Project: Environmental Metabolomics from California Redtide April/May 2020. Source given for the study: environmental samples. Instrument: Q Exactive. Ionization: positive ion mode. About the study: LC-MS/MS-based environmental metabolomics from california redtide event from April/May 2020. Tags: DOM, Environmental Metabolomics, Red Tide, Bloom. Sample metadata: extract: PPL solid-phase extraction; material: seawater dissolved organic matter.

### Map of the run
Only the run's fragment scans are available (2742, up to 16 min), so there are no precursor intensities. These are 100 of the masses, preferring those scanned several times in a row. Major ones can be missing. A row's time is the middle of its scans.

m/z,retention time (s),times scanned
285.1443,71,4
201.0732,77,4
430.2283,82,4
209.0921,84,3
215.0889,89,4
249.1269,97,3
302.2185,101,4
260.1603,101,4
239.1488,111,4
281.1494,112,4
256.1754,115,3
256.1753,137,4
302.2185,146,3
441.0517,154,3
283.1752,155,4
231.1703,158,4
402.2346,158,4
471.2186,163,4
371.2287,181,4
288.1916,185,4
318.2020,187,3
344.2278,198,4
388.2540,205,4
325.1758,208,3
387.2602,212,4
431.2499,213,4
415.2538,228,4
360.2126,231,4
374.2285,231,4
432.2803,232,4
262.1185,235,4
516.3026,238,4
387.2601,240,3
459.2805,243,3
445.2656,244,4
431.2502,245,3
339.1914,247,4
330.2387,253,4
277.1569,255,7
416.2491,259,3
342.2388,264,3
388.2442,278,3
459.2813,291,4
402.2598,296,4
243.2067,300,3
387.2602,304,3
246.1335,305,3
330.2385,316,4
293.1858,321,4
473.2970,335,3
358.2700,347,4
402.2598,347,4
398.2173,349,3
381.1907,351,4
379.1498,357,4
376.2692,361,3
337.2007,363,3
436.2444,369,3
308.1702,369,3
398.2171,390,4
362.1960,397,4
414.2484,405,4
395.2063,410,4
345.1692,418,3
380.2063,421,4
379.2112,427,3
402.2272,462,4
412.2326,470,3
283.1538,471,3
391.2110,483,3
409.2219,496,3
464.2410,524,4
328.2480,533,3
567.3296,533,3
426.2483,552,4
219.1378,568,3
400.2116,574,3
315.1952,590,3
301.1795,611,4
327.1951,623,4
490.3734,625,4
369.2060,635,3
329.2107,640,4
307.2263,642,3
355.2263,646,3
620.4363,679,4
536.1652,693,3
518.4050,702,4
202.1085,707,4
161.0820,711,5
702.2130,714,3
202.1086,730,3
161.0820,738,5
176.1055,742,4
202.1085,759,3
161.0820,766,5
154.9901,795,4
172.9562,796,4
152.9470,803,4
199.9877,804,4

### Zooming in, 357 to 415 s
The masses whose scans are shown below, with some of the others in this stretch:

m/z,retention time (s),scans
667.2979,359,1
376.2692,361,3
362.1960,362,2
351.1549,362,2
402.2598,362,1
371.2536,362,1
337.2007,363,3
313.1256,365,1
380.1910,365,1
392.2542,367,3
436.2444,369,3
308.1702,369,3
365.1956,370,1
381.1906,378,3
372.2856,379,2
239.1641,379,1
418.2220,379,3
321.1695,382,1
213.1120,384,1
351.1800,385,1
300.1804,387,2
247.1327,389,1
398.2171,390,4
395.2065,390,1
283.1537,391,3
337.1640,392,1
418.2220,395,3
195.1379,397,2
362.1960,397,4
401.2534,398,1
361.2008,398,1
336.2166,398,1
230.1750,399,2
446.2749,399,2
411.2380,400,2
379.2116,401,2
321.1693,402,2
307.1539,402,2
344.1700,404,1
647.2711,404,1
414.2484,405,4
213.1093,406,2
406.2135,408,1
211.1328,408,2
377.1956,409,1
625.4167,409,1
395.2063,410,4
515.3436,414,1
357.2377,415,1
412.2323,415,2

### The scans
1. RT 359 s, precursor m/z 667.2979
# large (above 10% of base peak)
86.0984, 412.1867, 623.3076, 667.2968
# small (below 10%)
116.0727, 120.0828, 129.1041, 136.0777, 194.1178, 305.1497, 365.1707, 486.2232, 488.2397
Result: Precursor loses CO2 to 623.3076. Formula candidates: C37H44N2NaO8+ 0.10. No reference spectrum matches.

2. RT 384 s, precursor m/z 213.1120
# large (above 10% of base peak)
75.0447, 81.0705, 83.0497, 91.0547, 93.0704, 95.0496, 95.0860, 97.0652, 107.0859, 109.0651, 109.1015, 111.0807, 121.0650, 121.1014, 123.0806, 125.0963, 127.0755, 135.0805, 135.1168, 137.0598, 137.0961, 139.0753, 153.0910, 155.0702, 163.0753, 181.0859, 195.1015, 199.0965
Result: The ion is C11H17O4+.
Peaks:
  75.0447 C3H7O2+
  81.0705 C6H9+
  83.0497 C5H7O+
  91.0547 C7H7+
  93.0704 C7H9+
  95.0496 C6H7O+
  95.0860 C7H11+
  97.0652 C6H9O+
  107.0859 C8H11+
  109.0651 C7H9O+
  109.1015 C8H13+
  111.0807 C7H11O+
  121.0650 C8H9O+ (C3H8O3 lost)
  125.0963 C8H13O+ (C3H4O3 lost)
  127.0755 C7H11O2+ (C4H6O2 lost)
  135.1168 C10H15+ (CH2O4 lost)
  137.0598 C8H9O2+ (C3H8O2 lost)
  137.0961 C9H13O+ (C2H4O3 lost)
  139.0753 C8H11O2+ (C3H6O2 lost)
  153.0910 C9H13O2+ (C2H4O2 lost)
  155.0702 C8H11O3+ (C3H6O lost)
  163.0753 C10H11O2+
  181.0859 C10H13O3+ (CH4O lost)
  195.1015 C11H15O3+ (H2O lost)
  199.0965 C10H15O4+ (CH2 lost)

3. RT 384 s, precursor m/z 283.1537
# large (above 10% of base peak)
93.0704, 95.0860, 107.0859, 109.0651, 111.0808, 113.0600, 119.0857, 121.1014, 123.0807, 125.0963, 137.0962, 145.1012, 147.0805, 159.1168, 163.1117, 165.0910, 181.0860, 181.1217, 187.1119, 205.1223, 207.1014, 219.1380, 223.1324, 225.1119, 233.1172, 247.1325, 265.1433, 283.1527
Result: The ion is C15H23O5+.
Peaks:
  93.0704 C7H9+
  95.0860 C7H11+
  107.0859 C8H11+
  109.0651 C7H9O+
  111.0808 C7H11O+
  113.0600 C6H9O2+
  119.0857 C9H11+
  125.0963 C8H13O+
  137.0962 C9H13O+
  147.0805 C10H11O+
  159.1168 C12H15+
  163.1117 C11H15O+
  165.0910 C10H13O2+
  181.0860 C10H13O3+
  181.1217 C11H17O2+
  187.1119 C13H15O+
  205.1223 C13H17O2+ (C2H6O3 lost)
  207.1014 C12H15O3+ (C3H8O2 lost)
  219.1380 C14H19O2+ (CH2O2 + H2O lost)
  223.1324 C13H19O3+ (C2H4O2 lost)
  225.1119 C12H17O4+ (C3H6O lost)
  233.1172 C14H17O3+
  247.1325 C15H19O3+ (2 H2O lost)
  265.1433 C15H21O4+ (H2O lost)
  283.1527 C15H23O5+ (precursor)

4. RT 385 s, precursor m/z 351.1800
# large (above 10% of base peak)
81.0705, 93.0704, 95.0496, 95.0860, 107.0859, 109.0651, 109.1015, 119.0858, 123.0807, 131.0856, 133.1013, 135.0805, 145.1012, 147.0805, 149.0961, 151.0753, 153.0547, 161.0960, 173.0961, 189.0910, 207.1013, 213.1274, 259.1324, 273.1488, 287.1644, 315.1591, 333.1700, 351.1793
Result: C19H27O6+; most likely C19H26O6 as [M+H]+. No structure assigned.
Peaks:
  81.0705 C6H9+
  93.0704 C7H9+
  95.0496 C6H7O+
  95.0860 C7H11+
  107.0859 C8H11+
  109.0651 C7H9O+
  109.1015 C8H13+
  119.0858 C9H11+
  147.0805 C10H11O+
  151.0753 C9H11O2+
  153.0547 C8H9O3+
  161.0960 C11H13O+
  173.0961 C12H13O+
  189.0910 C12H13O2+
  207.1013 C12H15O3+
  213.1274 C15H17O+
  259.1324 C16H19O3+ (C3H8O3 lost)
  273.1488 C17H21O3+ (C2H6O3 lost)
  287.1644 C18H23O3+ (CH2O2 + H2O lost)
  315.1591 C19H23O4+ (2 H2O lost)
  333.1700 C19H25O5+ (H2O lost)
  351.1793 C19H27O6+ (precursor)

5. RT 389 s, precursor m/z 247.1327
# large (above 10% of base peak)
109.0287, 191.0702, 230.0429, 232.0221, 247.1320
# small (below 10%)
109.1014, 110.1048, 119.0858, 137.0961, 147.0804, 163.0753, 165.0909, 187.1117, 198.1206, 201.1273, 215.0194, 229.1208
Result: The ion is C15H19O3+.
Peaks:
  109.0287 C6H5O2+
  109.1014 C8H13+
  119.0858 C9H11+
  137.0961 C9H13O+
  147.0804 C10H11O+
  163.0753 C10H11O2+ (C5H8O lost)
  165.0909 C10H13O2+ (C5H6O lost)
  187.1117 C13H15O+ (C2H4O2 lost)
  191.0702 C11H11O3+ (C4H8 lost)
  201.1273 C14H17O+ (CH2O2 lost)
  247.1320 C15H19O3+ (precursor)

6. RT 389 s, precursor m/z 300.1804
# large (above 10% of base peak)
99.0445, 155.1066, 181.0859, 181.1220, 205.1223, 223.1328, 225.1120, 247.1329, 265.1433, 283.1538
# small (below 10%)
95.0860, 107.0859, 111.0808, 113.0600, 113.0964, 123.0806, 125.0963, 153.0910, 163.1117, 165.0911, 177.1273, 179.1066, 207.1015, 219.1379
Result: C15H26NO5+; most likely C15H22O5 as [M+NH4]+. No structure assigned.
Peaks:
  95.0860 C7H11+
  99.0445 C5H7O2+
  107.0859 C8H11+
  111.0808 C7H11O+
  113.0600 C6H9O2+
  113.0964 C7H13O+
  125.0963 C8H13O+
  153.0910 C9H13O2+
  155.1066 C9H15O2+
  163.1117 C11H15O+
  165.0911 C10H13O2+
  177.1273 C12H17O+
  179.1066 C11H15O2+
  181.0859 C10H13O3+
  181.1220 C11H17O2+
  205.1223 C13H17O2+
  207.1015 C12H15O3+
  219.1379 C14H19O2+
  223.1328 C13H19O3+ (C2H7NO2 lost)
  225.1120 C12H17O4+ (C3H9NO lost)
  247.1329 C15H19O3+ (2 H2O + NH3 lost)
  265.1433 C15H21O4+ (H2O + NH3 lost)
  283.1538 C15H23O5+ (NH3 lost)

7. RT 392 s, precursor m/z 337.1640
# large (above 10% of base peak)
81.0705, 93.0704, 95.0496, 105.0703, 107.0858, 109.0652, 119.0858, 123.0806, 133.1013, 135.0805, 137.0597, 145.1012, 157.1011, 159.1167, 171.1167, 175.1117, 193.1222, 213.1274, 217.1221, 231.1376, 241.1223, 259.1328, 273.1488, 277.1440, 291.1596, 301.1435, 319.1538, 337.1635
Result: The ion is C18H25O6+.
Peaks:
  81.0705 C6H9+
  93.0704 C7H9+
  95.0496 C6H7O+
  105.0703 C8H9+
  107.0858 C8H11+
  109.0652 C7H9O+
  119.0858 C9H11+
  137.0597 C8H9O2+
  157.1011 C12H13+
  159.1167 C12H15+
  171.1167 C13H15+
  175.1117 C12H15O+
  193.1222 C12H17O2+
  213.1274 C15H17O+
  217.1221 C14H17O2+
  231.1376 C15H19O2+
  241.1223 C16H17O2+
  259.1328 C16H19O3+ (C2H6O3 lost)
  273.1488 C17H21O3+ (CH2O2 + H2O lost)
  277.1440 C16H21O4+ (C2H4O2 lost)
  291.1596 C17H23O4+ (CH2O2 lost)
  301.1435 C18H21O4+ (2 H2O lost)
  319.1538 C18H23O5+ (H2O lost)
  337.1635 C18H25O6+ (precursor)

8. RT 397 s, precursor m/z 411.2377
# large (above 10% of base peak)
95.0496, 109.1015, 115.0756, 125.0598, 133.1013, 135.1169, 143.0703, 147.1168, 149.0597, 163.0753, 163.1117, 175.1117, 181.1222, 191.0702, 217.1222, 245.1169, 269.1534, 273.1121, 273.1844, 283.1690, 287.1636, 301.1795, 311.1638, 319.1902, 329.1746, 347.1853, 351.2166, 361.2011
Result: C22H35O7+; most likely C22H34O7 as [M+H]+. No structure assigned.
Peaks:
  95.0496 C6H7O+
  109.1015 C8H13+
  115.0756 C6H11O2+
  125.0598 C7H9O2+
  135.1169 C10H15+
  143.0703 C7H11O3+
  147.1168 C11H15+
  149.0597 C9H9O2+
  163.0753 C10H11O2+
  163.1117 C11H15O+
  175.1117 C12H15O+
  181.1222 C11H17O2+
  191.0702 C11H11O3+
  217.1222 C14H17O2+
  273.1844 C18H25O2+
  283.1690 C19H23O2+
  301.1795 C19H25O3+
  311.1638 C20H23O3+
  319.1902 C19H27O4+ (C3H8O3 lost)
  329.1746 C20H25O4+
  347.1853 C20H27O5+
  351.2166 C20H31O5+ (C2H4O2 lost)
  361.2011 C21H29O5+

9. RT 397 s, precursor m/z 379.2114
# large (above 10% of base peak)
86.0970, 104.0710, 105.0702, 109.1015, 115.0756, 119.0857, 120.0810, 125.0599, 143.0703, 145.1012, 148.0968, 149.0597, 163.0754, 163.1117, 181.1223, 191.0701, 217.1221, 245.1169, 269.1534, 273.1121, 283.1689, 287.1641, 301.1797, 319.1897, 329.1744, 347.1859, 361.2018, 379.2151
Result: The ion is best explained as C21H31O6+.
Peaks:
  105.0702 C8H9+
  109.1015 C8H13+
  115.0756 C6H11O2+
  119.0857 C9H11+
  125.0599 C7H9O2+
  143.0703 C7H11O3+
  149.0597 C9H9O2+
  163.0754 C10H11O2+
  163.1117 C11H15O+
  181.1223 C11H17O2+
  191.0701 C11H11O3+
  217.1221 C14H17O2+
  245.1169 C15H17O3+
  269.1534 C18H21O2+
  283.1689 C19H23O2+
  287.1641 C18H23O3+ (C3H8O3 lost)
  301.1797 C19H25O3+ (C2H6O3 lost)
  319.1897 C19H27O4+ (C2H4O2 lost)
  329.1744 C20H25O4+
  347.1859 C20H27O5+ (CH4O lost)
  361.2018 C21H29O5+ (H2O lost)
  379.2151 C21H31O6+ (precursor)

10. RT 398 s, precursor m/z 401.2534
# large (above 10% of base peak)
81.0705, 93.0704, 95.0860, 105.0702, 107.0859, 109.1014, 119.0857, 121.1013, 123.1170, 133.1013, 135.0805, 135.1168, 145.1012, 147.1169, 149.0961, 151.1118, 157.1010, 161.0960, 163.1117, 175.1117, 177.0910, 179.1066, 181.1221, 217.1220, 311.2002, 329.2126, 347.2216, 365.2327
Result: C21H37O7+; most likely C21H36O7 as [M+H]+. No structure assigned.
Peaks:
  81.0705 C6H9+
  93.0704 C7H9+
  95.0860 C7H11+
  105.0702 C8H9+
  107.0859 C8H11+
  109.1014 C8H13+
  119.0857 C9H11+
  123.1170 C9H15+
  135.1168 C10H15+
  147.1169 C11H15+
  151.1118 C10H15O+
  157.1010 C12H13+
  161.0960 C11H13O+
  163.1117 C11H15O+
  175.1117 C12H15O+
  177.0910 C11H13O2+
  179.1066 C11H15O2+
  181.1221 C11H17O2+
  217.1220 C14H17O2+
  311.2002 C21H27O2+
  347.2216 C21H31O4+ (3 H2O lost)
  365.2327 C21H33O5+ (2 H2O lost)

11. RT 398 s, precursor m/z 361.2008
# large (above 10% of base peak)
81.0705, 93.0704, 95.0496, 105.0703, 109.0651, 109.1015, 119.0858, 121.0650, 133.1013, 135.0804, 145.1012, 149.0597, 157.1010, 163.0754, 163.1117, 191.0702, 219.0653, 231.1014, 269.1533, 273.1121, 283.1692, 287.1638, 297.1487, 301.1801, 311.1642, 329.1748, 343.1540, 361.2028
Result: The ion is C21H29O5+.
Peaks:
  81.0705 C6H9+
  93.0704 C7H9+
  95.0496 C6H7O+
  105.0703 C8H9+
  109.0651 C7H9O+
  109.1015 C8H13+
  119.0858 C9H11+
  121.0650 C8H9O+
  149.0597 C9H9O2+
  157.1010 C12H13+
  163.0754 C10H11O2+
  163.1117 C11H15O+
  191.0702 C11H11O3+
  219.0653 C12H11O4+
  231.1014 C14H15O3+
  269.1533 C18H21O2+ (C3H8O3 lost)
  273.1121 C16H17O4+ (C5H12O lost)
  283.1692 C19H23O2+ (C2H6O3 lost)
  287.1638 C18H23O3+ (C3H6O2 lost)
  297.1487 C19H21O3+
  301.1801 C19H25O3+ (C2H4O2 lost)
  311.1642 C20H23O3+
  329.1748 C20H25O4+ (CH4O lost)
  361.2028 C21H29O5+ (precursor)

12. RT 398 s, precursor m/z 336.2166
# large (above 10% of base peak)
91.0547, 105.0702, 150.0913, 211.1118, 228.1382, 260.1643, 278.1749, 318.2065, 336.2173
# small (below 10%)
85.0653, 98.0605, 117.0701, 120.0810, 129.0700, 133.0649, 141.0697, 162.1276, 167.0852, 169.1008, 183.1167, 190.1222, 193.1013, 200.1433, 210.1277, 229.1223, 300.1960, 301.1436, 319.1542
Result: C19H30NO4+; most likely C19H29NO4 as [M+H]+. No structure assigned.
Peaks:
  85.0653 C5H9O+
  91.0547 C7H7+
  98.0605 C5H8NO+
  105.0702 C8H9+
  117.0701 C9H9+
  120.0810 C8H10N+
  129.0700 C10H9+
  133.0649 C9H9O+
  141.0697 C11H9+
  150.0913 C9H12NO+
  162.1276 C11H16N+
  167.0852 C13H11+
  169.1008 C13H13+
  183.1167 C14H15+
  190.1222 C12H16NO+
  200.1433 C14H18N+
  260.1643 C16H22NO2+ (C3H8O2 lost)
  278.1749 C16H24NO3+ (C3H6O lost)
  300.1960 C19H26NO2+ (2 H2O lost)
  318.2065 C19H28NO3+ (H2O lost)
  336.2173 C19H30NO4+ (precursor)

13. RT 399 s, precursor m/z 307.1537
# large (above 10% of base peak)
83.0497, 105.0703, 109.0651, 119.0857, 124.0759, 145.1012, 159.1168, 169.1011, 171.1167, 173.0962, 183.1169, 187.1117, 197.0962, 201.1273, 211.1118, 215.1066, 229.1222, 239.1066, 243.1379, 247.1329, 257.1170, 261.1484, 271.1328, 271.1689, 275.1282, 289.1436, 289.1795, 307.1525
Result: The ion is C17H23O5+.
Peaks:
  83.0497 C5H7O+
  105.0703 C8H9+
  109.0651 C7H9O+
  119.0857 C9H11+
  159.1168 C12H15+
  169.1011 C13H13+
  171.1167 C13H15+
  173.0962 C12H13O+
  183.1169 C14H15+
  187.1117 C13H15O+
  197.0962 C14H13O+
  201.1273 C14H17O+
  211.1118 C15H15O+
  215.1066 C14H15O2+ (C3H8O3 lost)
  229.1222 C15H17O2+ (C2H6O3 lost)
  239.1066 C16H15O2+
  243.1379 C16H19O2+ (CH2O2 + H2O lost)
  247.1329 C15H19O3+ (C2H4O2 lost)
  257.1170 C16H17O3+
  261.1484 C16H21O3+ (CH2O2 lost)
  271.1328 C17H19O3+ (2 H2O lost)
  275.1282 C16H19O4+ (CH4O lost)
  289.1436 C17H21O4+ (H2O lost)
  307.1525 C17H23O5+ (precursor)

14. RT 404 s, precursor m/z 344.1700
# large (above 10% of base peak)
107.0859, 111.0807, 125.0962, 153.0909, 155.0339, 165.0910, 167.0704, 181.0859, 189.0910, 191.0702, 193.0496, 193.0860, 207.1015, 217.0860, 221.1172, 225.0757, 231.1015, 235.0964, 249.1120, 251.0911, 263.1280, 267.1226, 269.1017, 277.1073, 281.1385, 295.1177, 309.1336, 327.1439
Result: C16H26NO7+; most likely C16H22O7 as [M+NH4]+. No structure assigned.
Peaks:
  107.0859 C8H11+
  111.0807 C7H11O+
  125.0962 C8H13O+
  153.0909 C9H13O2+
  155.0339 C7H7O4+
  165.0910 C10H13O2+
  167.0704 C9H11O3+
  181.0859 C10H13O3+
  189.0910 C12H13O2+
  193.0860 C11H13O3+
  207.1015 C12H15O3+
  217.0860 C13H13O3+
  221.1172 C13H17O3+
  225.0757 C11H13O5+
  231.1015 C14H15O3+
  235.0964 C13H15O4+
  249.1120 C14H17O4+
  251.0911 C13H15O5+
  263.1280 C15H19O4+
  267.1226 C14H19O5+ (C2H7NO2 lost)
  269.1017 C13H17O6+ (C3H9NO lost)
  277.1073 C15H17O5+
  281.1385 C15H21O5+ (CH5NO2 lost)
  295.1177 C15H19O6+
  309.1336 C16H21O6+ (H2O + NH3 lost)
  327.1439 C16H23O7+ (NH3 lost)

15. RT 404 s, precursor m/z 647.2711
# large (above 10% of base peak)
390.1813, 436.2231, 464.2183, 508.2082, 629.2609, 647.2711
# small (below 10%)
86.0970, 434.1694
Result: C34H39N4O9+; most likely C34H38N4O9 as [M+H]+. No structure assigned. Class: Tetrapyrroles and derivatives.
Peaks:
  86.0970 C5H12N+
  390.1813 C23H24N3O3+
  436.2231 C25H30N3O4+
  464.2183 C26H30N3O5+
  508.2082 C27H30N3O7+
  629.2609 C34H37N4O8+ (H2O lost)
  647.2711 C34H39N4O9+ (precursor)

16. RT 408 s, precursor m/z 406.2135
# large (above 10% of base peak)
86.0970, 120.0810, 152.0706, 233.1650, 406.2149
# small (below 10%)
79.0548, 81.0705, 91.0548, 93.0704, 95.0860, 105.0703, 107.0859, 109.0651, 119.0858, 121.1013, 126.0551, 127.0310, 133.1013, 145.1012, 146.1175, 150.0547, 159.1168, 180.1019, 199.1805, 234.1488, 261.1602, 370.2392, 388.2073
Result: Small ions: 159.1168 C12H15+, 152.0706 C8H10NO2+, 150.0547 C8H8NO2+, 146.1175 C7H16NO2+, 126.0551 C6H8NO2+, 120.0810 C8H10N+, 119.0858 C9H11+, 109.0651 C7H9O+, 107.0859 C8H11+, 105.0703 C8H9+, 95.0860 C7H11+, 93.0704 C7H9+, 91.0548 C7H7+, 86.0970 C5H12N+. Formula: undetermined. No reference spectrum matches.

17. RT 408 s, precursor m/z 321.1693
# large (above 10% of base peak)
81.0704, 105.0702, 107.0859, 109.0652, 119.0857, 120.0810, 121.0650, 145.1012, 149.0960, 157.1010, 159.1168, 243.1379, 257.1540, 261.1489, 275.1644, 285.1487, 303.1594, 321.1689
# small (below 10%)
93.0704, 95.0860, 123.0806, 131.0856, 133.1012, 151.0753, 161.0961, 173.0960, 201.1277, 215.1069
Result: Level 4: C18H25O5+.
Peaks:
  81.0704 C6H9+
  93.0704 C7H9+
  95.0860 C7H11+
  105.0702 C8H9+
  107.0859 C8H11+
  109.0652 C7H9O+
  119.0857 C9H11+
  121.0650 C8H9O+
  151.0753 C9H11O2+
  157.1010 C12H13+
  159.1168 C12H15+
  161.0961 C11H13O+
  173.0960 C12H13O+
  201.1277 C14H17O+
  215.1069 C14H15O2+
  243.1379 C16H19O2+ (C2H6O3 lost)
  257.1540 C17H21O2+ (CH2O2 + H2O lost)
  261.1489 C16H21O3+ (C2H4O2 lost)
  275.1644 C17H23O3+ (CH2O2 lost)
  285.1487 C18H21O3+ (2 H2O lost)
  303.1594 C18H23O4+ (H2O lost)
  321.1689 C18H25O5+ (precursor)

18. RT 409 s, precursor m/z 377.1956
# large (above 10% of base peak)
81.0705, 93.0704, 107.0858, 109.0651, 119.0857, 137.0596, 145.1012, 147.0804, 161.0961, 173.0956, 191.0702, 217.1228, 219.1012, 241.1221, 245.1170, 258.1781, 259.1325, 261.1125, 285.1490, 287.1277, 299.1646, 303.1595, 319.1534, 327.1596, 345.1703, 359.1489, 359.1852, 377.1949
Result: The ion is C21H29O6+.
Peaks:
  81.0705 C6H9+
  93.0704 C7H9+
  107.0858 C8H11+
  109.0651 C7H9O+
  119.0857 C9H11+
  137.0596 C8H9O2+
  147.0804 C10H11O+
  161.0961 C11H13O+
  173.0956 C12H13O+
  191.0702 C11H11O3+
  217.1228 C14H17O2+
  219.1012 C13H15O3+
  241.1221 C16H17O2+
  245.1170 C15H17O3+
  259.1325 C16H19O3+
  261.1125 C15H17O4+
  285.1490 C18H21O3+ (C3H8O3 lost)
  287.1277 C17H19O4+ (C4H10O2 lost)
  299.1646 C19H23O3+ (C2H6O3 lost)
  303.1595 C18H23O4+ (C3H6O2 lost)
  319.1534 C18H23O5+ (C3H6O lost)
  327.1596 C20H23O4+
  345.1703 C20H25O5+ (CH4O lost)
  359.1852 C21H27O5+ (H2O lost)
  377.1949 C21H29O6+ (precursor)

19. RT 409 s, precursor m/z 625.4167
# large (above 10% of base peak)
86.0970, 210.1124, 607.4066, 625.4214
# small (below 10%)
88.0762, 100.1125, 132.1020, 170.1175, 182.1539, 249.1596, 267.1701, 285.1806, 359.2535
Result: C32H57N4O8+; most likely C32H56N4O8 as [M+H]+. No structure assigned.
Peaks:
  86.0970 C5H12N+
  88.0762 C4H10NO+
  100.1125 C6H14N+
  132.1020 C6H14NO2+
  170.1175 C9H16NO2+
  182.1539 C11H20NO+
  210.1124 C11H16NO3+
  249.1596 C14H21N2O2+
  267.1701 C14H23N2O3+
  285.1806 C14H25N2O4+
  359.2535 C18H35N2O5+
  607.4066 C32H55N4O7+ (H2O lost)
  625.4214 C32H57N4O8+ (precursor)

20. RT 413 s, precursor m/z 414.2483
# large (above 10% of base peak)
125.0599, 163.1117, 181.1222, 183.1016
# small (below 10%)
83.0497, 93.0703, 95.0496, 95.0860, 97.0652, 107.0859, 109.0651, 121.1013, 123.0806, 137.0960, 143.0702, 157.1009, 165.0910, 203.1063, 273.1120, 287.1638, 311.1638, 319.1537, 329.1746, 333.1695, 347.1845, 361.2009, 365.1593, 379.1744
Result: C21H36NO7+; most likely C21H32O7 as [M+NH4]+. No structure assigned.
Peaks:
  83.0497 C5H7O+
  93.0703 C7H9+
  95.0496 C6H7O+
  95.0860 C7H11+
  97.0652 C6H9O+
  107.0859 C8H11+
  109.0651 C7H9O+
  125.0599 C7H9O2+
  137.0960 C9H13O+
  143.0702 C7H11O3+
  157.1009 C12H13+
  163.1117 C11H15O+
  165.0910 C10H13O2+
  181.1222 C11H17O2+
  183.1016 C10H15O3+
  203.1063 C13H15O2+
  287.1638 C18H23O3+
  311.1638 C20H23O3+
  319.1537 C18H23O5+
  329.1746 C20H25O4+
  333.1695 C19H25O5+
  347.1845 C20H27O5+
  361.2009 C21H29O5+ (2 H2O + NH3 lost)

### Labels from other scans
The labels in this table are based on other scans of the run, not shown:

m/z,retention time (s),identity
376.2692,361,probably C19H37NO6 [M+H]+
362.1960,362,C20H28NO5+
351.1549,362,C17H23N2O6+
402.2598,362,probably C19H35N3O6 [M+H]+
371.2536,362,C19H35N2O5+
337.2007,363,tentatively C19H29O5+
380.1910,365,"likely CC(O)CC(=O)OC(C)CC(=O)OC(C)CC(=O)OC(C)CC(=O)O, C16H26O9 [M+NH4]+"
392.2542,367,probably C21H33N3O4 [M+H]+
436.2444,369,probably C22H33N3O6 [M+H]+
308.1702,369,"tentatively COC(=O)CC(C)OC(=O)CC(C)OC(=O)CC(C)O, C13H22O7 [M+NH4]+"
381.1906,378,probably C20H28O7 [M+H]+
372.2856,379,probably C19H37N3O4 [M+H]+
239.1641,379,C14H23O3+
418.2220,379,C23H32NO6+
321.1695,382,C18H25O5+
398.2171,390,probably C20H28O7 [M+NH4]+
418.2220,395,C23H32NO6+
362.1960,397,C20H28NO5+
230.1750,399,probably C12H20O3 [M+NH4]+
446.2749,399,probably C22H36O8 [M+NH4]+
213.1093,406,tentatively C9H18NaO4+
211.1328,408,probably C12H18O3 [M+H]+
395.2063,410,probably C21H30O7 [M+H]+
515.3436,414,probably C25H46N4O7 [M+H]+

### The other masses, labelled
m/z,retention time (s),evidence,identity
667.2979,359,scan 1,unlabelled
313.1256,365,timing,probably [M+Na]+ of the molecule that gives 308.1702 (tentatively COC(=O)CC(C)OC(=O)CC(C)OC(=O)CC(C)O)
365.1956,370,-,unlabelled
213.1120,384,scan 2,C11H17O4+
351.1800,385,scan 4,probably C19H26O6 [M+H]+
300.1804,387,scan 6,probably C15H22O5 [M+NH4]+
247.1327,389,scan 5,C15H19O3+
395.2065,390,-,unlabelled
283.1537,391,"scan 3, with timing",probably [M+H]+ of the molecule that gives 300.1804 (C15H22O5)
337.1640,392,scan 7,C18H25O6+
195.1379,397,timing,probably [M+H-H2O]+ of the molecule that gives 230.1750 (C12H20O3)
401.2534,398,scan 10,probably C21H36O7 [M+H]+
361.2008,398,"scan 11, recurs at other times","C21H29O5+ (perhaps background, or a peak's tail)"
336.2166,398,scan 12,probably C19H29NO4 [M+H]+
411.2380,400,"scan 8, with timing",probably [M+H-H2O]+ of the molecule that gives 446.2749 (C22H36O8)
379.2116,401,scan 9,C21H31O6+
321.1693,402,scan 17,C18H25O5+
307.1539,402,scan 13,C17H23O5+
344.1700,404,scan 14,probably C16H22O7 [M+NH4]+
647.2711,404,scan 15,probably C34H38N4O9 [M+H]+
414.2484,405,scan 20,probably C21H32O7 [M+NH4]+
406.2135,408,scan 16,unlabelled
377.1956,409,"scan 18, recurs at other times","C21H29O6+ (perhaps background, or a peak's tail)"
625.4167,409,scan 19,probably C32H56N4O8 [M+H]+
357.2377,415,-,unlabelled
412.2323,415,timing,probably [M+NH4]+ of the molecule that gives 395.2063 (C21H30O7)

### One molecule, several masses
- At 369 s, 2 masses probably come from one molecule, tentatively COC(=O)CC(C)OC(=O)CC(C)OC(=O)CC(C)O (C13H22O7): 308.1702 [M+NH4]+ and 313.1256 [M+Na]+.
- At 387 s, 2 masses probably come from one molecule, C15H22O5: 300.1804 [M+NH4]+ and 283.1537 [M+H]+.
- At 399 s, 2 masses probably come from one molecule, C12H20O3: 230.1750 [M+NH4]+ and 195.1379 [M+H-H2O]+.
- At 399 s, 2 masses probably come from one molecule, C22H36O8: 446.2749 [M+NH4]+ and 411.2380 [M+H-H2O]+.
- At 410 s, 2 masses probably come from one molecule, C21H30O7: 395.2063 [M+H]+ and 412.2323 [M+NH4]+.